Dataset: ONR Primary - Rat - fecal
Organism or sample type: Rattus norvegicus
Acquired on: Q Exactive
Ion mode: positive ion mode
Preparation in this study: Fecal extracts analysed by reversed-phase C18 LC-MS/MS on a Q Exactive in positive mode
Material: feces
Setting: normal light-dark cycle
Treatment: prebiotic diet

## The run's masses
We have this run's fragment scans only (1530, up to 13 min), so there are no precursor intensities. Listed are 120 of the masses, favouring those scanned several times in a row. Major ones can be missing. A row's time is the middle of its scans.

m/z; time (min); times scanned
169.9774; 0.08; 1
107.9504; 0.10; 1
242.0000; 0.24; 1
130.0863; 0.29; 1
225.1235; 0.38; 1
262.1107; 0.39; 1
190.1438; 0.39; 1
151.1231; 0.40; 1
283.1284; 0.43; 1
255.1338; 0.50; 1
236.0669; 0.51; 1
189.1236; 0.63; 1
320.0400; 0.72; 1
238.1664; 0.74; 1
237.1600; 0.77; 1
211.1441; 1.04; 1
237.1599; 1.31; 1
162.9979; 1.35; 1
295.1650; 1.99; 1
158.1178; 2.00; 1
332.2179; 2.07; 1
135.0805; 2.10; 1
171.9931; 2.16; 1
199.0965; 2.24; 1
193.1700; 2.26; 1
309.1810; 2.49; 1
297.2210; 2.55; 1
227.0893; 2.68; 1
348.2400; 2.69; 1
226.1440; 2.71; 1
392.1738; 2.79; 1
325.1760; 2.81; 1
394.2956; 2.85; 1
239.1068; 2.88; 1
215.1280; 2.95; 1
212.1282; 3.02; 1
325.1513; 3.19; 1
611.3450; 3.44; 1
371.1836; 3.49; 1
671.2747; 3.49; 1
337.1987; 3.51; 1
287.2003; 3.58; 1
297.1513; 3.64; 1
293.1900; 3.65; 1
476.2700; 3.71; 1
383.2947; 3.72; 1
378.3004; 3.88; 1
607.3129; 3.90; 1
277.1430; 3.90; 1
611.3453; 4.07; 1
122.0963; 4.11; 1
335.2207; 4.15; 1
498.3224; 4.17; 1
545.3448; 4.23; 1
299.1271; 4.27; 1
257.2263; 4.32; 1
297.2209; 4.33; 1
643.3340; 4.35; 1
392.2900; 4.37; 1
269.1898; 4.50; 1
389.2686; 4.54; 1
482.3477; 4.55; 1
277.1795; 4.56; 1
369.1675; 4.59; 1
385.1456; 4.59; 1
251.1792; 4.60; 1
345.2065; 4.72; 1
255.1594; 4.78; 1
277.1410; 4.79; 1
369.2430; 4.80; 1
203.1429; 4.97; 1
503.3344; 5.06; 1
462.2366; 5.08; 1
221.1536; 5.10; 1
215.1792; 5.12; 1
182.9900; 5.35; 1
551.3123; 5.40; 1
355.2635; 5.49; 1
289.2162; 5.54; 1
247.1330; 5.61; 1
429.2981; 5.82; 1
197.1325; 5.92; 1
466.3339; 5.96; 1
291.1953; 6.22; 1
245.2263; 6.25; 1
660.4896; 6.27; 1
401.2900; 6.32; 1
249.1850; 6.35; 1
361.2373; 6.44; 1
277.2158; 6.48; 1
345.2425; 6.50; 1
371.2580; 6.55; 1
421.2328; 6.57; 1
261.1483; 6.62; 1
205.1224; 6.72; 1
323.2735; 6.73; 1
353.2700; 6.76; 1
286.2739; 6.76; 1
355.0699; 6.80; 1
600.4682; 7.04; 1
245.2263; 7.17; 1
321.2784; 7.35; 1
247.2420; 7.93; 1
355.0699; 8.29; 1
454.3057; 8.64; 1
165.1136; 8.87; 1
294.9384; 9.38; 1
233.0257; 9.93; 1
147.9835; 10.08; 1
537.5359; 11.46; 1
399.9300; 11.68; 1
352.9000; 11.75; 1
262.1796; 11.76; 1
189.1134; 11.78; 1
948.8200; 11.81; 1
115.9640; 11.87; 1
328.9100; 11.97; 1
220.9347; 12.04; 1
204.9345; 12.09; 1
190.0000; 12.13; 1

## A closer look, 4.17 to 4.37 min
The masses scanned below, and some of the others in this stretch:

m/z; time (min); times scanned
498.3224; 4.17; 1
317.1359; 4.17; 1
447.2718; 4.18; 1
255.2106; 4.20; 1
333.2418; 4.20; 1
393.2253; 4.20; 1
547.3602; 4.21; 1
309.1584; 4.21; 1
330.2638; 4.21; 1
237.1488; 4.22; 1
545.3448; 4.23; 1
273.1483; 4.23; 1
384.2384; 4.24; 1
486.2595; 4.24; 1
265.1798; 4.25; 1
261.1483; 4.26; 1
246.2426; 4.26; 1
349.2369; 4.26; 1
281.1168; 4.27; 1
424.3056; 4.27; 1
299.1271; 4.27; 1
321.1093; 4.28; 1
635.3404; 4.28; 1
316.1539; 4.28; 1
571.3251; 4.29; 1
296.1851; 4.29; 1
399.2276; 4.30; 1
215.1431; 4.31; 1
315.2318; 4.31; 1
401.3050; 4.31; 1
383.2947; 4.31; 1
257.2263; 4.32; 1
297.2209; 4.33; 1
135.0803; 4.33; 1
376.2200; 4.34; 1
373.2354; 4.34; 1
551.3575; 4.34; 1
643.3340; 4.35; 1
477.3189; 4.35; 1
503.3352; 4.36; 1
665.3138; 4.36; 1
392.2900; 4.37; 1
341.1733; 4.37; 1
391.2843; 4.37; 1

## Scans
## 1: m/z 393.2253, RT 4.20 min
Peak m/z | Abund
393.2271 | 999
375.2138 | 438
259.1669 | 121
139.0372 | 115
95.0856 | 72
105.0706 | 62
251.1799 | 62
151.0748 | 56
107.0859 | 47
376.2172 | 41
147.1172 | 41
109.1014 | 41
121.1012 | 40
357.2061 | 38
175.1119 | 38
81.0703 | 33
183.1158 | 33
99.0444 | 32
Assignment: C20H34NaO6+; most likely C20H34O6 as [M+Na]+. No structure assigned. Confidence 0.97.
Annotated peaks: 81.0703 C6H9+; 95.0856 C7H11+; 99.0444 C5H7O2+; 105.0706 C8H9+; 107.0859 C8H11+; 109.1014 C8H13+; 121.1012 C9H13+; 139.0372 C5H8NaO3+; 147.1172 C11H15+; 151.0748 C9H11O2+; 175.1119 C12H15O+; 251.1799 C19H23+; 259.1669 C15H24NaO2+; 375.2138 C20H32NaO5+; 393.2271 C20H34NaO6+ precursor
Possible structures for C20H34O6 [M+Na]+ (probability): CCCCCC(O)C=CC1C(O)CC2OC(C(O)CCCC(=O)O)CC21 0.06; CCCCCC=CCC(O)C=CC1OC(C(O)CCCC(=O)O)CC1O 0.04; 6-keto-PGF1a, CCCCCC(O)C=CC1C(O)CC(O)C1CC(=O)CCCCC(=O)O 0.04; 19-hydroxyprostaglandin H1, CC(O)CCCC(O)C=CC1C2CC(OO2)C1CCCCCCC(=O)O 0.04; other 0.82

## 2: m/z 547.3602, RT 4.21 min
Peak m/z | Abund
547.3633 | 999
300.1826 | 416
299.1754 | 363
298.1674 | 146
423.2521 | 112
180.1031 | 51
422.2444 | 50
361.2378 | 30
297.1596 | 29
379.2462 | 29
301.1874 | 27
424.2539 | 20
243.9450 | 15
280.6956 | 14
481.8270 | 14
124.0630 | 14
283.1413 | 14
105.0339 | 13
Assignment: Best ion formula, uncertain: C30H52NaO7+. This scan alone may not settle the call.

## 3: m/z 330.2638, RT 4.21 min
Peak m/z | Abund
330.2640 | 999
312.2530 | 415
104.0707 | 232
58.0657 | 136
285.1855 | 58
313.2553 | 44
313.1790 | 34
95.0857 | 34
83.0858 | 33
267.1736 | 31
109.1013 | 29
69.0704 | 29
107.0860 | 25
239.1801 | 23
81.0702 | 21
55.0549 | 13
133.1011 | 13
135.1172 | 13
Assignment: The ion is C18H36NO4+. Confidence 1.00.
Annotated peaks: 58.0657 C3H8N+; 69.0704 C5H9+; 81.0702 C6H9+; 83.0858 C6H11+; 95.0857 C7H11+; 104.0707 C4H10NO2+; 107.0860 C8H11+; 109.1013 C8H13+; 312.2530 C18H34NO3+; 330.2640 C18H36NO4+ precursor
Possible structures for C18H35NO4 [M+H]+ (probability): C[N+](C)(CCCCCCCCCCCCCC(=O)O)CC(=O)[O-] (in silico) 0.12; other 0.88

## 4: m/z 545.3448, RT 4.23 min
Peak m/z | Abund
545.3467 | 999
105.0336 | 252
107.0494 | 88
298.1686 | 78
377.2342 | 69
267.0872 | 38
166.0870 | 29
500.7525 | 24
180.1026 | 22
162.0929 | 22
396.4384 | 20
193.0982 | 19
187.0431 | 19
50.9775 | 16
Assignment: Best ion formula, uncertain: C30H50NaO7+. This scan alone may not settle the call. Confidence 0.67.
Annotated peaks: 105.0336 C7H5O+; 107.0494 C7H7O+; 267.0872 C13H15O6+; 377.2342 C22H33O5+; 545.3467 C30H50NaO7+ precursor

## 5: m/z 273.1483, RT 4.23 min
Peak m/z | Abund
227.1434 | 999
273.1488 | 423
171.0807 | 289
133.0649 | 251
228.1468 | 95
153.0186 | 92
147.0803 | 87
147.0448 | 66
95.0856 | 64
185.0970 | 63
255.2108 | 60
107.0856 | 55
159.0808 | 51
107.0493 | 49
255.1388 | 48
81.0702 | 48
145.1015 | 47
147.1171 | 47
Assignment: The ion is C17H21O3+. Confidence 1.00.
Annotated peaks: 81.0702 C6H9+; 95.0856 C7H11+; 107.0493 C7H7O+; 107.0856 C8H11+; 133.0649 C9H9O+; 145.1015 C11H13+; 147.0448 C9H7O2+; 147.0803 C10H11O+; 147.1171 C11H15+; 159.0808 C11H11O+; 171.0807 C12H11O+; 185.0970 C13H13O+; 227.1434 C16H19O+; 255.1388 C17H19O2+; 273.1488 C17H21O3+ precursor

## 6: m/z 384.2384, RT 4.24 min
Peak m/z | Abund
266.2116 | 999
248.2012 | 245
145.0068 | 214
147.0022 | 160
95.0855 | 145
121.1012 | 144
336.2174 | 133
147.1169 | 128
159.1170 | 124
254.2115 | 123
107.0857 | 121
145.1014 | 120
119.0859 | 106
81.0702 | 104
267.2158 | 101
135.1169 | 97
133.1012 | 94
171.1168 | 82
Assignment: Best ion formula, uncertain: C20H34NO6+. Confidence 0.76.
Annotated peaks: 81.0702 C6H9+; 95.0855 C7H11+; 107.0857 C8H11+; 119.0859 C9H11+; 121.1012 C9H13+; 133.1012 C10H13+; 135.1169 C10H15+; 145.1014 C11H13+; 147.1169 C11H15+; 159.1170 C12H15+; 171.1168 C13H15+; 248.2012 C16H26NO+; 254.2115 C15H28NO2+; 266.2116 C16H28NO2+; 336.2174 C19H30NO4+

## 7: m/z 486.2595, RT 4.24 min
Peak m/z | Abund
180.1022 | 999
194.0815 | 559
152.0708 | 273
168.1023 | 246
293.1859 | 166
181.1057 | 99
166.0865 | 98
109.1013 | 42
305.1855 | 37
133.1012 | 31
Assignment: C26H36N3O6+; most likely C26H35N3O6 as [M+H]+. No structure assigned. Confidence 0.80.
Annotated peaks: 109.1013 C8H13+; 152.0708 C8H10NO2+; 166.0865 C9H12NO2+; 168.1023 C9H14NO2+; 180.1022 C10H14NO2+; 194.0815 C10H12NO3+; 293.1859 C16H25N2O3+
Possible structures for C26H35N3O6 [M+H]+ (probability): CCC1C(=O)NC(Cc2[nH]c(Cc3[nH]c(C=O)c(C)c3CCC(=O)O)c(CCC(=O)O)c2C)C1C (in silico) 0.12; other 0.88

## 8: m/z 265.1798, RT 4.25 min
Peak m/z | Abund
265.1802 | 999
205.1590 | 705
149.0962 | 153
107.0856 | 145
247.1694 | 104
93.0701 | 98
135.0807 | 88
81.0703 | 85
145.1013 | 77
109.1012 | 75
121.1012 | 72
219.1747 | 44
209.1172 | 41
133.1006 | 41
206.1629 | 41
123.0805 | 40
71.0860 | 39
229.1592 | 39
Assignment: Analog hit: Dihydrojasmonic Acid | CCCCCC1C(=O)CCC1CC(=O)O | [M+H-H2O]+ | delta +70.0419 | +C4H6O. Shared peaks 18, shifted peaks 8. That gives C16H25O3+. The link is tentative.
Annotated peaks: 71.0860 C5H11+; 81.0703 C6H9+; 93.0701 C7H9+; 107.0856 C8H11+; 109.1012 C8H13+; 121.1012 C9H13+; 123.0805 C8H11O+; 133.1006 C10H13+; 135.0807 C9H11O+; 149.0962 C10H13O+; 205.1590 C14H21O+; 209.1172 C12H17O3+; 219.1747 C15H23O+; 229.1592 C16H21O+; 247.1694 C16H23O2+; 265.1802 C16H25O3+ precursor

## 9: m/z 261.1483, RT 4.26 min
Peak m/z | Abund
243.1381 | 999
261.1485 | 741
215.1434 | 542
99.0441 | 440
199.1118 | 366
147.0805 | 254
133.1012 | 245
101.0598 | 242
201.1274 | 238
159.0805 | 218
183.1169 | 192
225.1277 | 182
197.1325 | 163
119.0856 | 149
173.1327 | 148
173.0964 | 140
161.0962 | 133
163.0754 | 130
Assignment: The ion is C16H21O3+. Confidence 1.00.
Annotated peaks: 99.0441 C5H7O2+; 101.0598 C5H9O2+; 119.0856 C9H11+; 133.1012 C10H13+; 147.0805 C10H11O+; 159.0805 C11H11O+; 161.0962 C11H13O+; 163.0754 C10H11O2+; 173.0964 C12H13O+; 173.1327 C13H17+; 183.1169 C14H15+; 197.1325 C15H17+; 199.1118 C14H15O+; 201.1274 C14H17O+; 215.1434 C15H19O+; 225.1277 C16H17O+; 243.1381 C16H19O2+; 261.1485 C16H21O3+ precursor

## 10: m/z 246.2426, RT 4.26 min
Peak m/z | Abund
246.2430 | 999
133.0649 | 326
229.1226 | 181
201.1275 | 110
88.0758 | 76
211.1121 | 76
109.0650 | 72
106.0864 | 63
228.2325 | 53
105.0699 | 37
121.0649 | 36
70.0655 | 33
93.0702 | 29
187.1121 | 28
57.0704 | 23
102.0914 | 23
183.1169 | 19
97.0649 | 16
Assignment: The ion is C14H32NO2+.

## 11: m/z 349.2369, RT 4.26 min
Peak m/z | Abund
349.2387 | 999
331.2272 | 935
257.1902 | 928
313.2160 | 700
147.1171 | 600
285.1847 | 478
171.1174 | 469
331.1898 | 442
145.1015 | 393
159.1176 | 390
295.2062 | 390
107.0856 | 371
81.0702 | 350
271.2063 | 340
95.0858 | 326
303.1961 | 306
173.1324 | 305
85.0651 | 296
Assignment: C21H33O4+; most likely C21H32O4 as [M+H]+. No structure assigned. Confidence 0.72. Class: Steroids and steroid derivatives.
Annotated peaks: 81.0702 C6H9+; 85.0651 C5H9O+; 95.0858 C7H11+; 107.0856 C8H11+; 145.1015 C11H13+; 147.1171 C11H15+; 159.1176 C12H15+; 171.1174 C13H15+; 173.1324 C13H17+; 257.1902 C18H25O+; 271.2063 C19H27O+; 285.1847 C19H25O2+; 295.2062 C21H27O+; 303.1961 C19H27O3+; 313.2160 C21H29O2+; 331.2272 C21H31O3+; 349.2387 C21H33O4+ precursor
Possible structures for C21H32O4 [M+H]+ (probability): CC(=O)C1(O)CCC2C3CCC4CC(O)CCC4(C)C3C(=O)CC21C 0.18; Alfadolone, CC12CC(=O)C3C(CCC4CC(O)CCC43C)C1CCC2C(=O)CO 0.15; CC(=O)C1CCC2(O)C1(C)CCC1C34CCC(O)CC3CCC12OC4 0.08; CC(=O)C1CCC2C3CC(=O)C4CC(O)C(O)CC4(C)C3CCC12C 0.07; CC(=O)C1(O)CCC2C3CC(=O)C4CC(O)CCC4(C)C3CCC21C 0.05; other 0.47

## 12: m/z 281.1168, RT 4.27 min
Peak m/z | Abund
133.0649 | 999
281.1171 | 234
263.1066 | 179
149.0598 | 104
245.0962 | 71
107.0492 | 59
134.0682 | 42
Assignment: The ion is C18H17O3+. Confidence 0.98. Class: Furanoid lignans.
Annotated peaks: 107.0492 C7H7O+; 133.0649 C9H9O+; 149.0598 C9H9O2+; 245.0962 C18H13O+; 263.1066 C18H15O2+; 281.1171 C18H17O3+ precursor

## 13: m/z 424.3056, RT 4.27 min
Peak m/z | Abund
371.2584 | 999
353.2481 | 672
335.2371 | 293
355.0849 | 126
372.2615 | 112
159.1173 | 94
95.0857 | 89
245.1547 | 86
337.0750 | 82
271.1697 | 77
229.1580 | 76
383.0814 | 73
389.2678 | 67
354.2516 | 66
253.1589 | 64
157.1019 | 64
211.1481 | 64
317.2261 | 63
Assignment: Likely 3-Dehydrocholic acid, CC(CCC(=O)O)C1CCC2C3C(O)CC4CC(=O)CCC4(C)C3CC(O)C12C or a close isomer (C24H38O5, [M+NH4]+). Confidence 0.85. Class: Steroids and steroid derivatives.
Annotated peaks: 95.0857 C7H11+; 157.1019 C12H13+; 159.1173 C12H15+; 211.1481 C16H19+; 335.2371 C24H31O+; 353.2481 C24H33O2+; 371.2584 C24H35O3+; 389.2678 C24H37O4+
Possible structures for C24H38O5 [M+NH4]+ (probability): 3-Dehydrocholic acid, CC(CCC(=O)O)C1CCC2C3C(O)CC4CC(=O)CCC4(C)C3CC(O)C12C 0.38; other 0.62

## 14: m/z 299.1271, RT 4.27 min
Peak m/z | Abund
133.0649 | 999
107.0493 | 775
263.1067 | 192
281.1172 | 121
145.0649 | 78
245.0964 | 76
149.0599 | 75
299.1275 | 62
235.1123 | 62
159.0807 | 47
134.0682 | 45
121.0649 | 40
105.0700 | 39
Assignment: Neutral formula C18H18O4 ([M+H]+); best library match Enterolactone, SMILES O=C1OCC(Cc2cccc(O)c2)C1Cc1cccc(O)c1. (Furanoid lignans).
Annotated peaks: 105.0700 C8H9+; 107.0493 C7H7O+; 121.0649 C8H9O+; 133.0649 C9H9O+; 145.0649 C10H9O+; 149.0599 C9H9O2+; 159.0807 C11H11O+; 235.1123 C17H15O+; 245.0964 C18H13O+; 263.1067 C18H15O2+; 281.1172 C18H17O3+; 299.1275 C18H19O4+ precursor

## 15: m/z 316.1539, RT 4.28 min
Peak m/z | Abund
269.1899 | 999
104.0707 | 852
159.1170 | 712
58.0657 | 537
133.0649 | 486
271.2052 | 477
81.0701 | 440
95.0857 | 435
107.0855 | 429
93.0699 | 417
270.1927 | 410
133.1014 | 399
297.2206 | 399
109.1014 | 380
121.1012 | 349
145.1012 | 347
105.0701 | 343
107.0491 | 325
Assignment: Elutes with scan 14, and the two masses fit one molecule, C18H18O4, as [M+H]+ there and [M+NH4]+ here. The ion is then C18H22NO4+.
Annotated peaks: 81.0701 C6H9+; 93.0699 C7H9+; 95.0857 C7H11+; 105.0701 C8H9+; 107.0491 C7H7O+; 107.0855 C8H11+; 109.1014 C8H13+; 121.1012 C9H13+; 133.0649 C9H9O+; 133.1014 C10H13+; 145.1012 C11H13+; 159.1170 C12H15+

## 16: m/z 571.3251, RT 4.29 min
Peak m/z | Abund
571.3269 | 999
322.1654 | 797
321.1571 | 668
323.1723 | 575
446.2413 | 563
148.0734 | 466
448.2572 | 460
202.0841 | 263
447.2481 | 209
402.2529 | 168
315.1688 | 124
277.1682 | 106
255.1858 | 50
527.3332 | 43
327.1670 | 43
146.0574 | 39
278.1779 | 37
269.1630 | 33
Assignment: Best ion formula, uncertain: C32H44N4NaO4+. Confidence 0.66.
Annotated peaks: 146.0574 C7H9NNaO+; 148.0734 C7H11NNaO+; 202.0841 C10H13NNaO2+; 255.1858 C17H23N2+; 269.1630 C15H22N2NaO+; 277.1682 C17H22N2Na+; 315.1688 C16H24N2NaO3+; 327.1670 C17H24N2NaO3+; 446.2413 C25H33N3NaO3+; 447.2481 C25H34N3NaO3+•; 448.2572 C25H35N3NaO3+; 571.3269 C32H44N4NaO4+ precursor

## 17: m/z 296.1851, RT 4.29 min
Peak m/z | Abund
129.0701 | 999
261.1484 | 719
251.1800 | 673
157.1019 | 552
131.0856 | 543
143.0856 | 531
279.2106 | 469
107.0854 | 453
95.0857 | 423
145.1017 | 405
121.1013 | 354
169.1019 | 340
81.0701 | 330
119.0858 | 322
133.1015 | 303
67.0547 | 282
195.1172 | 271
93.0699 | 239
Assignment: C16H26NO4+; most likely C16H22O4 as [M+NH4]+. No structure assigned. Confidence 0.73.
Annotated peaks: 67.0547 C5H7+; 81.0701 C6H9+; 93.0699 C7H9+; 95.0857 C7H11+; 107.0854 C8H11+; 119.0858 C9H11+; 121.1013 C9H13+; 129.0701 C10H9+; 131.0856 C10H11+; 133.1015 C10H13+; 143.0856 C11H11+; 145.1017 C11H13+; 157.1019 C12H13+; 169.1019 C13H13+; 195.1172 C15H15+; 261.1484 C16H21O3+

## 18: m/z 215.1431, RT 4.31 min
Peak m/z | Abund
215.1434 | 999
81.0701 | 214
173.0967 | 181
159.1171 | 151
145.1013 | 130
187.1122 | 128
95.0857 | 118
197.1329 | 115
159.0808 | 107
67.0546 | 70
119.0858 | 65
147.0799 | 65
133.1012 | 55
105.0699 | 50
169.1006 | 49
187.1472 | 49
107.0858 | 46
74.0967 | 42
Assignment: The ion is C15H19O+. Confidence 1.00.
Annotated peaks: 67.0546 C5H7+; 81.0701 C6H9+; 95.0857 C7H11+; 105.0699 C8H9+; 107.0858 C8H11+; 119.0858 C9H11+; 133.1012 C10H13+; 145.1013 C11H13+; 147.0799 C10H11O+; 159.0808 C11H11O+; 159.1171 C12H15+; 169.1006 C13H13+; 173.0967 C12H13O+; 187.1122 C13H15O+; 197.1329 C15H17+; 215.1434 C15H19O+ precursor

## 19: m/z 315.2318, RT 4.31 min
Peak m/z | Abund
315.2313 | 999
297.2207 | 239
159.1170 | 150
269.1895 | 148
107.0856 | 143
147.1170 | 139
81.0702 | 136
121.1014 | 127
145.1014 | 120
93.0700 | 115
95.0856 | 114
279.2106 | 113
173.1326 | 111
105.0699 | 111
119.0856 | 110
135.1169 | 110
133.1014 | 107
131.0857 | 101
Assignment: The ion is C21H31O2+. Confidence 1.00.
Annotated peaks: 81.0702 C6H9+; 93.0700 C7H9+; 95.0856 C7H11+; 105.0699 C8H9+; 107.0856 C8H11+; 119.0856 C9H11+; 121.1014 C9H13+; 131.0857 C10H11+; 133.1014 C10H13+; 135.1169 C10H15+; 145.1014 C11H13+; 147.1170 C11H15+; 159.1170 C12H15+; 173.1326 C13H17+; 269.1895 C19H25O+; 279.2106 C21H27+; 297.2207 C21H29O+; 315.2313 C21H31O2+ precursor

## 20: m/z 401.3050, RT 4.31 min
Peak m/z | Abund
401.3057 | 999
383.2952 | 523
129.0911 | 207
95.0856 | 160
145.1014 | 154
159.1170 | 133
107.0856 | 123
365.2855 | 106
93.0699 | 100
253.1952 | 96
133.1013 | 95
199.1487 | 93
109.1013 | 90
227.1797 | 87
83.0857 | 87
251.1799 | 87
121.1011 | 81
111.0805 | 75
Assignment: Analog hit: cholic acid | CC(CCC(=O)O)C1CCC2C3C(O)CC4CC(O)CCC4(C)C3CC(O)C12C | [M+H-2H2O]+ | delta +28.0313 | +C2H4. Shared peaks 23, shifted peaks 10. That gives C26H41O3+. The formula is firmer than the structure.
Annotated peaks: 83.0857 C6H11+; 93.0699 C7H9+; 95.0856 C7H11+; 107.0856 C8H11+; 109.1013 C8H13+; 121.1011 C9H13+; 129.0911 C7H13O2+; 133.1013 C10H13+; 145.1014 C11H13+; 159.1170 C12H15+; 199.1487 C15H19+; 227.1797 C17H23+; 253.1952 C19H25+; 365.2855 C26H37O+; 383.2952 C26H39O2+; 401.3057 C26H41O3+ precursor

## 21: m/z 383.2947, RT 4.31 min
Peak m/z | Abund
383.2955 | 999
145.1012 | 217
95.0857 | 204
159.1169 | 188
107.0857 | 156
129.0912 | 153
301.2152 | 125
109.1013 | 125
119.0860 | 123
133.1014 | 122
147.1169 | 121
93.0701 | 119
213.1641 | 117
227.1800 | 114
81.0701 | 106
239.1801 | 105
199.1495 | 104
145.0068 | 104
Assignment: The ion is C26H39O2+. Confidence 1.00. Class: Steroids and steroid derivatives.
Annotated peaks: 81.0701 C6H9+; 93.0701 C7H9+; 95.0857 C7H11+; 107.0857 C8H11+; 109.1013 C8H13+; 119.0860 C9H11+; 129.0912 C7H13O2+; 133.1014 C10H13+; 145.1012 C11H13+; 147.1169 C11H15+; 159.1169 C12H15+; 213.1641 C16H21+; 227.1800 C17H23+; 239.1801 C18H23+; 383.2955 C26H39O2+ precursor

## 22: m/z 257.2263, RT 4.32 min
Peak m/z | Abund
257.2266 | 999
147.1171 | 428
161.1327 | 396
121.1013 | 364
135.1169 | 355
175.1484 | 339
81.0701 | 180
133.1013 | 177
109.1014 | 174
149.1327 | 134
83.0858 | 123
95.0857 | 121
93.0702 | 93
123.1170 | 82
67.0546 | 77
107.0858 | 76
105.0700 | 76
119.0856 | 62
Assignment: The ion is C19H29+. Confidence 1.00. Class: Steroids and steroid derivatives.
Annotated peaks: 67.0546 C5H7+; 81.0701 C6H9+; 83.0858 C6H11+; 93.0702 C7H9+; 95.0857 C7H11+; 105.0700 C8H9+; 107.0858 C8H11+; 109.1014 C8H13+; 119.0856 C9H11+; 121.1013 C9H13+; 123.1170 C9H15+; 133.1013 C10H13+; 135.1169 C10H15+; 147.1171 C11H15+; 149.1327 C11H17+; 161.1327 C12H17+; 175.1484 C13H19+; 257.2266 C19H29+ precursor
Possible structures (probability): Androstane-3,17-diol, CC12CCC3C(CCC4CC(O)CCC43C)C1CCC2O as [M+H-2H2O]+ 0.08; CC12CCCC1C1CC=C3CC(O)CCC3(C)C1CC2 as [M+H-H2O]+ 0.08; CC12CCCC=C1CCC1C2CCC2(C)C(O)CCC12 as [M+H-H2O]+ 0.08; other 0.76

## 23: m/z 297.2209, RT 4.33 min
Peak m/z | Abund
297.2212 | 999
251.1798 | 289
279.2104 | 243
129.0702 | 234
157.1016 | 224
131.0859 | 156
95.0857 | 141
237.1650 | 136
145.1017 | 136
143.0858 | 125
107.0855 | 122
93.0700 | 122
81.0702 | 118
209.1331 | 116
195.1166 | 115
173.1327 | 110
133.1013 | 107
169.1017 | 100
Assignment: The ion is C21H29O+. Confidence 1.00. Class: Steroids and steroid derivatives.
Annotated peaks: 81.0702 C6H9+; 93.0700 C7H9+; 95.0857 C7H11+; 107.0855 C8H11+; 129.0702 C10H9+; 131.0859 C10H11+; 133.1013 C10H13+; 143.0858 C11H11+; 145.1017 C11H13+; 157.1016 C12H13+; 169.1017 C13H13+; 173.1327 C13H17+; 195.1166 C15H15+; 209.1331 C16H17+; 237.1650 C18H21+; 251.1798 C19H23+; 279.2104 C21H27+; 297.2212 C21H29O+ precursor

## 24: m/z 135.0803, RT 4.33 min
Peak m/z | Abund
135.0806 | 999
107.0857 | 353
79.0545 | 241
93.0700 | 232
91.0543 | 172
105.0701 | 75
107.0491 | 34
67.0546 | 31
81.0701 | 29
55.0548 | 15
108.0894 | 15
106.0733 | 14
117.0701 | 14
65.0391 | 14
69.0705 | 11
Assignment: The ion is C9H11O+. Confidence 1.00.
Annotated peaks: 55.0548 C4H7+; 67.0546 C5H7+; 79.0545 C6H7+; 81.0701 C6H9+; 91.0543 C7H7+; 93.0700 C7H9+; 105.0701 C8H9+; 107.0491 C7H7O+; 107.0857 C8H11+; 135.0806 C9H11O+ precursor

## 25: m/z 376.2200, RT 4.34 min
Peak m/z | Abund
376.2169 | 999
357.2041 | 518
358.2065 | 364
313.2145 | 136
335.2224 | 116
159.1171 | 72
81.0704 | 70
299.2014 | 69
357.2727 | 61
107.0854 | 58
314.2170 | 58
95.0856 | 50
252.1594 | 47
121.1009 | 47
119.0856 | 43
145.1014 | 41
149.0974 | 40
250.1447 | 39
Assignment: Fragments with one fitting formula: 159.1171 C12H15+, 145.1014 C11H13+, 121.1009 C9H13+, 119.0856 C9H11+, 107.0854 C8H11+, 95.0856 C7H11+, 81.0704 C6H9+. Formula: undetermined. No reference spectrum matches.

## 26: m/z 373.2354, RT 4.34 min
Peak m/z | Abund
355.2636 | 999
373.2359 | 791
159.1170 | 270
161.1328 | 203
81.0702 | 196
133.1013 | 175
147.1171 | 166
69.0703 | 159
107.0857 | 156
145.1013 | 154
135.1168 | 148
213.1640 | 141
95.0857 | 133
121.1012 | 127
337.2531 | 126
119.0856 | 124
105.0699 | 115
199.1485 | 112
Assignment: Best ion formula, uncertain: C21H34NaO4+. Confidence 0.50.
Annotated peaks: 69.0703 C5H9+; 81.0702 C6H9+; 95.0857 C7H11+; 105.0699 C8H9+; 107.0857 C8H11+; 119.0856 C9H11+; 121.1012 C9H13+; 133.1013 C10H13+; 135.1168 C10H15+; 145.1013 C11H13+; 147.1171 C11H15+; 159.1170 C12H15+; 161.1328 C12H17+; 199.1485 C15H19+; 213.1640 C16H21+; 373.2359 C21H34NaO4+ precursor
Possible structures for C21H34O4 [M+Na]+ (probability): Tetrahydrocorticosterone, CC12CC(O)C3C(CCC4CC(O)CCC43C)C1CCC2C(=O)CO 0.38; other 0.62

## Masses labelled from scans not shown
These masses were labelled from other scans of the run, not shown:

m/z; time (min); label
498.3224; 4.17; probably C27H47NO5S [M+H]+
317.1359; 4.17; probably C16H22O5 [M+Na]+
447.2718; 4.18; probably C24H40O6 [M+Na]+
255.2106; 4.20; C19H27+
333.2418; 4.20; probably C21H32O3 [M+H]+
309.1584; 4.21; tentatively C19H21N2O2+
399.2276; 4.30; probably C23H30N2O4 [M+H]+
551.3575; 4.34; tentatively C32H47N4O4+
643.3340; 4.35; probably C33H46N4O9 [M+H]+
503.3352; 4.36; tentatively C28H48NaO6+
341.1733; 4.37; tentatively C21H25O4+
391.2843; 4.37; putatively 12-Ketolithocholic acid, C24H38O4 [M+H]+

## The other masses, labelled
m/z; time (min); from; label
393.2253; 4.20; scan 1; probably C20H34O6 [M+Na]+
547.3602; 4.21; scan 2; tentatively C30H52NaO7+
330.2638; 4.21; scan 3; C18H36NO4+
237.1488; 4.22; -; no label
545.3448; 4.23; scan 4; tentatively C30H50NaO7+
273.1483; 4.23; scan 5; C17H21O3+
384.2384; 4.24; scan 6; tentatively C20H34NO6+
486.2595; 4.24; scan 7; probably C26H35N3O6 [M+H]+
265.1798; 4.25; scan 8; C16H25O3+
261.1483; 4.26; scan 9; C16H21O3+
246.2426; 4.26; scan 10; probably C14H32NO2+
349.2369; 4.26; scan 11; probably C21H32O4 [M+H]+
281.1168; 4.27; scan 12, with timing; probably [M+H-H2O]+ of the molecule that gives 299.1271 (putatively Enterolactone)
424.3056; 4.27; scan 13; likely 3-Dehydrocholic acid or an isomer, C24H38O5 [M+NH4]+
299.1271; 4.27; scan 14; putatively Enterolactone, C18H18O4 [M+H]+
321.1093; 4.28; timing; probably [M+Na]+ of the molecule that gives 299.1271 (putatively Enterolactone)
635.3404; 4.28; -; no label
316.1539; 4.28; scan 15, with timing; probably [M+NH4]+ of the molecule that gives 299.1271 (putatively Enterolactone)
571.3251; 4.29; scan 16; tentatively C32H44N4NaO4+
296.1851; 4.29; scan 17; probably C16H22O4 [M+NH4]+
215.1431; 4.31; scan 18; C15H19O+
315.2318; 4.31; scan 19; C21H31O2+
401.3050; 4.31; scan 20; C26H41O3+
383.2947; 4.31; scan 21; C26H39O2+
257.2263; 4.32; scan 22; C19H29+
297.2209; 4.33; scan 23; C21H29O+
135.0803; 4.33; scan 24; C9H11O+
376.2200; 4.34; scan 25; no label
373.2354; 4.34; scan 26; tentatively C21H34NaO4+
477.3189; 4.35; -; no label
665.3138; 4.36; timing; probably [M+Na]+ of the molecule that gives 643.3340 (C33H46N4O9)
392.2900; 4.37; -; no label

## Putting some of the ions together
- At 4.27 min, 4 masses probably come from one molecule, putatively Enterolactone (C18H18O4): 299.1271 [M+H]+, 321.1093 [M+Na]+, 316.1539 [M+NH4]+ and 281.1168 [M+H-H2O]+.
- At 4.35 min, 2 masses probably come from one molecule, C33H46N4O9: 643.3340 [M+H]+ and 665.3138 [M+Na]+.